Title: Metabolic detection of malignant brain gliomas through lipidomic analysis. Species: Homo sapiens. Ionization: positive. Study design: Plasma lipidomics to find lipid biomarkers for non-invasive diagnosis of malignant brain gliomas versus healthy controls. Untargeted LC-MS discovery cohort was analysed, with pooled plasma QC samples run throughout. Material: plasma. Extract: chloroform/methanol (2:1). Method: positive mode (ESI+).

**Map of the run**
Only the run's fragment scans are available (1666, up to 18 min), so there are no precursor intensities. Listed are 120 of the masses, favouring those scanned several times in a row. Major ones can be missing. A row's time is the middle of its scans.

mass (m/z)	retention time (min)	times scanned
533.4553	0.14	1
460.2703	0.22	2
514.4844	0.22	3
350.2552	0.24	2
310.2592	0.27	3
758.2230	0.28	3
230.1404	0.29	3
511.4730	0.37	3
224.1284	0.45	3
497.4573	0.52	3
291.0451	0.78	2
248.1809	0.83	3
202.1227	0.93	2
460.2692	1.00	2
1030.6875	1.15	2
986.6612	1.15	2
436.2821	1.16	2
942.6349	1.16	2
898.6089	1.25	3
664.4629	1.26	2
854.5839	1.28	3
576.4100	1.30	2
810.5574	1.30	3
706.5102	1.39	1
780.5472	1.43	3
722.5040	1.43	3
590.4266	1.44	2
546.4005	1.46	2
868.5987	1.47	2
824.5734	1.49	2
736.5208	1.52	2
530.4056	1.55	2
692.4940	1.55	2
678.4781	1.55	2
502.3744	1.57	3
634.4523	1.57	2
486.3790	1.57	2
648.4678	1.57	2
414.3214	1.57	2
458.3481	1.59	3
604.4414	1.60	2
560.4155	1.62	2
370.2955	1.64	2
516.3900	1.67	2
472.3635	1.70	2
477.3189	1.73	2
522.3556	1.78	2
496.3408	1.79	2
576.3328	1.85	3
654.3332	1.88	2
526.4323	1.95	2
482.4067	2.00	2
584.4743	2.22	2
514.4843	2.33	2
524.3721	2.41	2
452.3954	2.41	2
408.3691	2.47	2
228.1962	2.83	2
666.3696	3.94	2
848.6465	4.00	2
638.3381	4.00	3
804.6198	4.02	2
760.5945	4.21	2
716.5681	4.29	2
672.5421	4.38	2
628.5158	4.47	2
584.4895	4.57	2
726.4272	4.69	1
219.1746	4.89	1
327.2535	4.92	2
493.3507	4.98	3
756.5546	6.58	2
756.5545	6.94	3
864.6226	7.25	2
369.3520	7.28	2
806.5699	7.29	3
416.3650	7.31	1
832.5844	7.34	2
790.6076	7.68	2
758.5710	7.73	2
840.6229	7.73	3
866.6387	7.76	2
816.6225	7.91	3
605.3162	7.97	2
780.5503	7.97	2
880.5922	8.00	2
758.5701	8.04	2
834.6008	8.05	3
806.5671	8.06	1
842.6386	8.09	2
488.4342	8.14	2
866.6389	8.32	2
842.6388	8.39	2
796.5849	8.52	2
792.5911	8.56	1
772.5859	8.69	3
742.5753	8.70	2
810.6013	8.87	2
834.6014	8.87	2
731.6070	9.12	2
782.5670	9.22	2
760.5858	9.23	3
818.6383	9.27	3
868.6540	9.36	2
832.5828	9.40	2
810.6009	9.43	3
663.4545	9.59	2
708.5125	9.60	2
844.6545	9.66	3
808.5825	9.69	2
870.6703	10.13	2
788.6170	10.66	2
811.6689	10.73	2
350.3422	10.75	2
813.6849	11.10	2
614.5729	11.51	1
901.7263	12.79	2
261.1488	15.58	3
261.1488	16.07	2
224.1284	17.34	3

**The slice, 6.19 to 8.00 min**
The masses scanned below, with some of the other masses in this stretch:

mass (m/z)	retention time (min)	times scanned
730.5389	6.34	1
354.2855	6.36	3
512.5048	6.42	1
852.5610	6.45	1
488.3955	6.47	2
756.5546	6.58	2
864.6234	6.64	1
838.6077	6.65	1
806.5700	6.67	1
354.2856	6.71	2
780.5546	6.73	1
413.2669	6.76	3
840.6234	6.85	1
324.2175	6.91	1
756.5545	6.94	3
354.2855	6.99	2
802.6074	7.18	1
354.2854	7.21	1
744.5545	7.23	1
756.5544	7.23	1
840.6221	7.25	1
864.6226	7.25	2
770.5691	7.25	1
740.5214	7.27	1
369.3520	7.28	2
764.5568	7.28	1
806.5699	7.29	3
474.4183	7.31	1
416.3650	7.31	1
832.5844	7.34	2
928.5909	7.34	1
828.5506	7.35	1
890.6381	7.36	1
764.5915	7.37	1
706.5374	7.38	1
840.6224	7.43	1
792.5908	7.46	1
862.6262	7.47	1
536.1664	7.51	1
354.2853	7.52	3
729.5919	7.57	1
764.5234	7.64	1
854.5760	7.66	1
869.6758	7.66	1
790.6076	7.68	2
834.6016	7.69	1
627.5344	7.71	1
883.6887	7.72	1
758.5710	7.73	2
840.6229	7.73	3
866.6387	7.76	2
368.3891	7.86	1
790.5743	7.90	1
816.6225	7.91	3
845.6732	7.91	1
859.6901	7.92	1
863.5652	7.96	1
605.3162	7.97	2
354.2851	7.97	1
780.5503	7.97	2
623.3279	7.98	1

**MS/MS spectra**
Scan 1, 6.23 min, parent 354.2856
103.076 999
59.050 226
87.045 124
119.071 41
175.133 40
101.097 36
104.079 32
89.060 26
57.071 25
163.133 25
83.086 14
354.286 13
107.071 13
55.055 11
C17H40NO6+; most likely C17H36O6 as [M+NH4]+. No structure assigned.
Structure candidates for C17H36O6 [M+NH4]+, most likely first: CCCCOCCOCCOCOCCOCCOCCCC 0.42; other 0.58
Assigned peaks: 59.050 = C3H7O+; 87.045 = C4H7O2+; 103.076 = C5H11O2+; 119.071 = C5H11O3+; 354.286 = C17H40NO6+ precursor

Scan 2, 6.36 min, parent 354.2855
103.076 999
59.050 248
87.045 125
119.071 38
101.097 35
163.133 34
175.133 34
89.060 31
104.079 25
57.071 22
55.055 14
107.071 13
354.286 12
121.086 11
C17H40NO6+; most likely C17H36O6 as [M+NH4]+. No structure assigned.
Structure candidates for C17H36O6 [M+NH4]+, most likely first: CCCCOCCOCCOCOCCOCCOCCCC 0.42; other 0.58
Assigned peaks: 59.050 = C3H7O+; 87.045 = C4H7O2+; 103.076 = C5H11O2+; 354.286 = C17H40NO6+ precursor

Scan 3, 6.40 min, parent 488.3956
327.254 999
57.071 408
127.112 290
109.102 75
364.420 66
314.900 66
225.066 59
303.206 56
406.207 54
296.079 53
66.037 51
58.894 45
Ion formula probably C27H54NO6+.
Assigned peaks: 57.071 = C4H9+; 109.102 = C8H13+; 127.112 = C8H15O+; 327.254 = C19H35O4+ loss of C8H19NO2

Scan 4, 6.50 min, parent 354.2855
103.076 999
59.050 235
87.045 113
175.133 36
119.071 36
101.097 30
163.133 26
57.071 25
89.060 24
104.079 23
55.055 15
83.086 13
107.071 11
C17H40NO6+; most likely C17H36O6 as [M+NH4]+. No structure assigned. Class: Organooxygen compounds.
Structure candidates for C17H36O6 [M+NH4]+, most likely first: CCCCOCCOCCOCOCCOCCOCCCC 0.42; other 0.58
Assigned peaks: 59.050 = C3H7O+; 87.045 = C4H7O2+; 103.076 = C5H11O2+

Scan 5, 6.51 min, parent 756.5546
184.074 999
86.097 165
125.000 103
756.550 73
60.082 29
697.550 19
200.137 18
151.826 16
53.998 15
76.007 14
Fragments are those of a phosphatidylcholine. Mass fits PC 34:3, C42H78NO8P, as [M+H]+.
Assigned peaks: 86.097 = C5H12N+; 125.000 = C2H6O4P+; 184.074 = C5H15NO4P+; 756.550 = C42H79NO8P+ precursor

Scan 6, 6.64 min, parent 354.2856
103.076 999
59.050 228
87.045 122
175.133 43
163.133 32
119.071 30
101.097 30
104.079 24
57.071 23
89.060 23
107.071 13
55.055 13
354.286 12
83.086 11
C17H40NO6+; most likely C17H36O6 as [M+NH4]+. No structure assigned. Class: Organooxygen compounds.
Structure candidates for C17H36O6 [M+NH4]+, most likely first: CCCCOCCOCCOCOCCOCCOCCCC 0.42; other 0.58
Assigned peaks: 59.050 = C3H7O+; 87.045 = C4H7O2+; 103.076 = C5H11O2+; 175.133 = C9H19O3+; 354.286 = C17H40NO6+ precursor

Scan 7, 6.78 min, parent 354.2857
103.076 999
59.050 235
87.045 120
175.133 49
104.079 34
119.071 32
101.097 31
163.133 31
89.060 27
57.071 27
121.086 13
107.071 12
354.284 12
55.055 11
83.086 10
C17H40NO6+; most likely C17H36O6 as [M+NH4]+. No structure assigned.
Structure candidates for C17H36O6 [M+NH4]+, most likely first: CCCCOCCOCCOCOCCOCCOCCCC 0.42; other 0.58
Assigned peaks: 59.050 = C3H7O+; 87.045 = C4H7O2+; 103.076 = C5H11O2+; 175.133 = C9H19O3+; 354.284 = C17H40NO6+ precursor

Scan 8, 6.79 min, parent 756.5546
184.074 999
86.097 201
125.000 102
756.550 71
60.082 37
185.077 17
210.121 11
Lipid: PC 34:3 (C42H78NO8P, [M+H]+).
Assigned peaks: 86.097 = C5H12N+; 125.000 = C2H6O4P+; 184.074 = C5H15NO4P+; 756.550 = C42H79NO8P+ precursor

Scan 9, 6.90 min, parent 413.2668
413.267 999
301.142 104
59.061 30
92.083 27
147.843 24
C24H38NaO4+; most likely C24H38O4 as [M+Na]+. No structure assigned. Class: Benzene and substituted derivatives.
Structure candidates for C24H38O4 [M+Na]+, most likely first: Dioctyl Phthalate, CCCCCCCCOC(=O)c1ccccc1C(=O)OCCCCCCCC 0.40; Diisooctyl phthalate, CC(C)CCCCCOC(=O)c1ccccc1C(=O)OCCCCCC(C)C 0.09; CCCCCCC(C)OC(=O)c1ccccc1C(=O)OC(C)CCCCCC 0.04; other 0.47
Assigned peaks: 301.142 = C16H22NaO4+ loss of C8H16; 413.267 = C24H38NaO4+ precursor

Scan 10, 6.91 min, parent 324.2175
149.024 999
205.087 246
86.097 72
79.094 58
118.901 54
Ion formula C18H30NO4+; adduct and structure open. Class: Benzene and substituted derivatives.
Assigned peaks: 149.024 = C8H5O3+

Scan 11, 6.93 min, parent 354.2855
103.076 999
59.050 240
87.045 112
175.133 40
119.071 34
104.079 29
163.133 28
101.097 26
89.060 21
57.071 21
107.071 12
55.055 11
C17H40NO6+; most likely C17H36O6 as [M+NH4]+. No structure assigned.
Structure candidates for C17H36O6 [M+NH4]+, most likely first: CCCCOCCOCCOCOCCOCCOCCCC 0.42; other 0.58
Assigned peaks: 59.050 = C3H7O+; 87.045 = C4H7O2+; 103.076 = C5H11O2+; 175.133 = C9H19O3+

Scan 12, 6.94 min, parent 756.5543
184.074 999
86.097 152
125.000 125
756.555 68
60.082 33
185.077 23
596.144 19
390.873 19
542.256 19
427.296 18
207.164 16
[M+H]+ of PC 34:3, C42H78NO8P (rule-based lipid annotation).
Assigned peaks: 86.097 = C5H12N+; 125.000 = C2H6O4P+; 184.074 = C5H15NO4P+; 756.555 = C42H79NO8P+ precursor

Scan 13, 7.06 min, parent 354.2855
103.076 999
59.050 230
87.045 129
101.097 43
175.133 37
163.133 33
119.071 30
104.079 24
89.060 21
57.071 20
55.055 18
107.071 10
C17H40NO6+; most likely C17H36O6 as [M+NH4]+. No structure assigned. Class: Organooxygen compounds.
Structure candidates for C17H36O6 [M+NH4]+, most likely first: CCCCOCCOCCOCOCCOCCOCCCC 0.42; other 0.58
Assigned peaks: 59.050 = C3H7O+; 87.045 = C4H7O2+; 101.097 = C6H13O+; 103.076 = C5H11O2+

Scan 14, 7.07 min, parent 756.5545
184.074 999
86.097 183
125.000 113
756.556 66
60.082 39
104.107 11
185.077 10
PC 34:3, C42H78NO8P, [M+H]+; phosphatidylcholine by its class-specific fragments.
Assigned peaks: 86.097 = C5H12N+; 125.000 = C2H6O4P+; 184.074 = C5H15NO4P+; 756.556 = C42H79NO8P+ precursor

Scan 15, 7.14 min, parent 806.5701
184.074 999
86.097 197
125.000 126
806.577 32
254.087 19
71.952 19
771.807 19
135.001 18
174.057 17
phosphatidylcholine; PC 38:6; C46H80NO8P; [M+H]+.
Assigned peaks: 86.097 = C5H12N+; 125.000 = C2H6O4P+; 184.074 = C5H15NO4P+; 806.577 = C46H81NO8P+ precursor

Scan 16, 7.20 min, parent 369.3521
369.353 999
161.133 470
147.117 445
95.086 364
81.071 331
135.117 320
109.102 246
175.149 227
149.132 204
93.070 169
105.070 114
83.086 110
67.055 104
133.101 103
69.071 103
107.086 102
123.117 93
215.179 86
Ion formula C27H45+; adduct and structure open. Class: Steroids and steroid derivatives.
Assigned peaks: 67.055 = C5H7+; 69.071 = C5H9+; 81.071 = C6H9+; 83.086 = C6H11+; 93.070 = C7H9+; 95.086 = C7H11+; 105.070 = C8H9+; 107.086 = C8H11+; 109.102 = C8H13+; 123.117 = C9H15+; 133.101 = C10H13+; 135.117 = C10H15+; 147.117 = C11H15+; 149.132 = C11H17+; 161.133 = C12H17+; 175.149 = C13H19+ loss of C14H26; 369.353 = C27H45+ precursor

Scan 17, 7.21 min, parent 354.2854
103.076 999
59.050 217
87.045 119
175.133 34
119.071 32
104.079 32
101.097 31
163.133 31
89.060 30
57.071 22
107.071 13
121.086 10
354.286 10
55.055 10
C17H40NO6+; most likely C17H36O6 as [M+NH4]+. No structure assigned. Class: Organooxygen compounds.
Structure candidates for C17H36O6 [M+NH4]+, most likely first: CCCCOCCOCCOCOCCOCCOCCCC 0.42; other 0.58
Assigned peaks: 59.050 = C3H7O+; 87.045 = C4H7O2+; 103.076 = C5H11O2+; 354.286 = C17H40NO6+ precursor

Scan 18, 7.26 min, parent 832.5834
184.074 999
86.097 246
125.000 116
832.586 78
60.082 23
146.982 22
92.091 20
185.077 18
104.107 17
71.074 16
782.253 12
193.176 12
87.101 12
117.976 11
Lipid PC 40:7 (C48H82NO8P, [M+H]+); chains and positions are not fixed.
Assigned peaks: 86.097 = C5H12N+; 125.000 = C2H6O4P+; 184.074 = C5H15NO4P+; 832.586 = C48H83NO8P+ precursor

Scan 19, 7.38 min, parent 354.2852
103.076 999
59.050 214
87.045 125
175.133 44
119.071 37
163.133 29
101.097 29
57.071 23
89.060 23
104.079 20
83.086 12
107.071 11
C17H40NO6+; most likely C17H36O6 as [M+NH4]+. No structure assigned.
Structure candidates for C17H36O6 [M+NH4]+, most likely first: CCCCOCCOCCOCOCCOCCOCCCC 0.42; other 0.58
Assigned peaks: 59.050 = C3H7O+; 87.045 = C4H7O2+; 103.076 = C5H11O2+; 175.133 = C9H19O3+

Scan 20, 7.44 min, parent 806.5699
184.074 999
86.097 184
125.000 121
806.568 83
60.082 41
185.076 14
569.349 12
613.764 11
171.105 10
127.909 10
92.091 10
Level 3: PC 38:6 | C46H80NO8P | [M+H]+.
Assigned peaks: 60.082 = C3H10N+; 86.097 = C5H12N+; 125.000 = C2H6O4P+; 184.074 = C5H15NO4P+; 806.568 = C46H81NO8P+ precursor

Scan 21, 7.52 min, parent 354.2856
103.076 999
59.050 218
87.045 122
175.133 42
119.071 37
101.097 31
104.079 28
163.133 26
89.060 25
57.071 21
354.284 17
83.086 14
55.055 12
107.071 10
C17H40NO6+; most likely C17H36O6 as [M+NH4]+. No structure assigned. Class: Organooxygen compounds.
Structure candidates for C17H36O6 [M+NH4]+, most likely first: CCCCOCCOCCOCOCCOCCOCCCC 0.42; other 0.58
Assigned peaks: 59.050 = C3H7O+; 87.045 = C4H7O2+; 103.076 = C5H11O2+; 175.133 = C9H19O3+; 354.284 = C17H40NO6+ precursor

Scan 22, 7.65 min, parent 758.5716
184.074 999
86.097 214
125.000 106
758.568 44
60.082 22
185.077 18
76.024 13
PC 34:2, C42H80NO8P, [M+H]+; phosphatidylcholine by its class-specific fragments.
Assigned peaks: 86.097 = C5H12N+; 125.000 = C2H6O4P+; 184.074 = C5H15NO4P+; 758.568 = C42H81NO8P+ precursor

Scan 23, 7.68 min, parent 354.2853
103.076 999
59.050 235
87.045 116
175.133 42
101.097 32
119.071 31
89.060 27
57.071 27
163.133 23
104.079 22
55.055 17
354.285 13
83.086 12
C17H40NO6+; most likely C17H36O6 as [M+NH4]+. No structure assigned.
Structure candidates for C17H36O6 [M+NH4]+, most likely first: CCCCOCCOCCOCOCCOCCOCCCC 0.42; other 0.58
Assigned peaks: 59.050 = C3H7O+; 87.045 = C4H7O2+; 103.076 = C5H11O2+; 175.133 = C9H19O3+; 354.285 = C17H40NO6+ precursor

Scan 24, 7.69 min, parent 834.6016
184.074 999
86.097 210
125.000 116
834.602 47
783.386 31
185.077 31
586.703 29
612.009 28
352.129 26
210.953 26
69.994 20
PC 40:6, C48H84NO8P, [M+H]+; phosphatidylcholine by its class-specific fragments.
Assigned peaks: 86.097 = C5H12N+; 125.000 = C2H6O4P+; 184.074 = C5H15NO4P+; 834.602 = C48H85NO8P+ precursor

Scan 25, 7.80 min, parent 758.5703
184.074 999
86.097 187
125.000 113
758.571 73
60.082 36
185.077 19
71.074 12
[M+H]+ of PC 34:2, C42H80NO8P (rule-based lipid annotation).
Assigned peaks: 86.097 = C5H12N+; 125.000 = C2H6O4P+; 184.074 = C5H15NO4P+; 758.571 = C42H81NO8P+ precursor

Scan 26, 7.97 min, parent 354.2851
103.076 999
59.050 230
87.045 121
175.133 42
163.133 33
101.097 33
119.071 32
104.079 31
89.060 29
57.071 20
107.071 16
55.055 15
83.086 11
C17H40NO6+; most likely C17H36O6 as [M+NH4]+. No structure assigned.
Structure candidates for C17H36O6 [M+NH4]+, most likely first: CCCCOCCOCCOCOCCOCCOCCCC 0.42; other 0.58
Assigned peaks: 59.050 = C3H7O+; 87.045 = C4H7O2+; 103.076 = C5H11O2+; 175.133 = C9H19O3+

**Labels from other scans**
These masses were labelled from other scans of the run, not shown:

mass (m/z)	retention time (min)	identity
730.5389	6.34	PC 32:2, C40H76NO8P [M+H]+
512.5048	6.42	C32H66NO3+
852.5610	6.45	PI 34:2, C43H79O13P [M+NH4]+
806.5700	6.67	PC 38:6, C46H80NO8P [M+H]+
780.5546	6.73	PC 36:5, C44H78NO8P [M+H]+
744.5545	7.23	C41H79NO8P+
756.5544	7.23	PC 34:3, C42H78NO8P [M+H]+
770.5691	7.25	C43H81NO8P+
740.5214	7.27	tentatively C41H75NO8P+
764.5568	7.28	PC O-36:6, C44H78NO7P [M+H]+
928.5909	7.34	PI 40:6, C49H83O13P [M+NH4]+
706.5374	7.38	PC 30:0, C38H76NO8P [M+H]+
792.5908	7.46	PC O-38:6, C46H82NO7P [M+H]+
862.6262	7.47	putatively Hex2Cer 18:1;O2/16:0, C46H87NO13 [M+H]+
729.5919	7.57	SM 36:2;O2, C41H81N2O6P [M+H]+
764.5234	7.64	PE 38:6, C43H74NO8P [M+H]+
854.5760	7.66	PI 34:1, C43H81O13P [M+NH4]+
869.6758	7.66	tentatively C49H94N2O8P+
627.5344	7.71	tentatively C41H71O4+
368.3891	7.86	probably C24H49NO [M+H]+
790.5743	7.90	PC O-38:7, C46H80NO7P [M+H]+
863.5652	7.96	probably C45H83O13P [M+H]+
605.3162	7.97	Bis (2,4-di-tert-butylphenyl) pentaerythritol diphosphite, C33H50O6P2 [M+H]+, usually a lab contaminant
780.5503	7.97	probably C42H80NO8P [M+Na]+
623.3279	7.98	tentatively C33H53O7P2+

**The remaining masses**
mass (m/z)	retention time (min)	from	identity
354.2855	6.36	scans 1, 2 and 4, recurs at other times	probably C17H36O6 [M+NH4]+ (perhaps background, or a peak's tail)
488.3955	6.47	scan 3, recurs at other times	tentatively C27H54NO6+ (perhaps background, or a peak's tail)
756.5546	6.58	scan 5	PC 34:3, C42H78NO8P [M+H]+
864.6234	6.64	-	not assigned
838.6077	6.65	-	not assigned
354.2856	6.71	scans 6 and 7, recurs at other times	probably C17H36O6 [M+NH4]+ (perhaps background, or a peak's tail)
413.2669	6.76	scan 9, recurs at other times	probably C24H38O4 [M+Na]+ (perhaps background, or a peak's tail)
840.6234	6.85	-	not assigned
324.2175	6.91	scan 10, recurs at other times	C18H30NO4+ (perhaps background, or a peak's tail)
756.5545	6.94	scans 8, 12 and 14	PC 34:3, C42H78NO8P [M+H]+
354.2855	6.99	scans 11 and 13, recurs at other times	probably C17H36O6 [M+NH4]+ (perhaps background, or a peak's tail)
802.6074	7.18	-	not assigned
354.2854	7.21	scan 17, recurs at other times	probably C17H36O6 [M+NH4]+ (perhaps background, or a peak's tail)
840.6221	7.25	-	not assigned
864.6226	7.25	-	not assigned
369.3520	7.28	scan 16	C27H45+
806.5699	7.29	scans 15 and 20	PC 38:6, C46H80NO8P [M+H]+
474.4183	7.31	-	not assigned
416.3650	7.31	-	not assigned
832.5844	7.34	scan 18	PC 40:7, C48H82NO8P [M+H]+
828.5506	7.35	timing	probably [M+Na]+ of the molecule that gives 806.5699 (PC 38:6)
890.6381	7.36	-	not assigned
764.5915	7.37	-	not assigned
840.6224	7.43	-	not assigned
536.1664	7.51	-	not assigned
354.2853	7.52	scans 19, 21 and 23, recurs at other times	probably C17H36O6 [M+NH4]+ (perhaps background, or a peak's tail)
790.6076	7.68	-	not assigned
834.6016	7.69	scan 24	PC 40:6, C48H84NO8P [M+H]+
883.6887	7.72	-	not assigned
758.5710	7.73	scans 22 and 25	PC 34:2, C42H80NO8P [M+H]+
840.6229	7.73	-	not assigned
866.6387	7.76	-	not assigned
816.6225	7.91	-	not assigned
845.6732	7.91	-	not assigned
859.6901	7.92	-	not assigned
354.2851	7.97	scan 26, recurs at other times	probably C17H36O6 [M+NH4]+ (perhaps background, or a peak's tail)

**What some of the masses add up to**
- At 7.29 min, 2 masses probably come from one molecule, PC 38:6 (C46H80NO8P): 806.5699 [M+H]+ and 828.5506 [M+Na]+.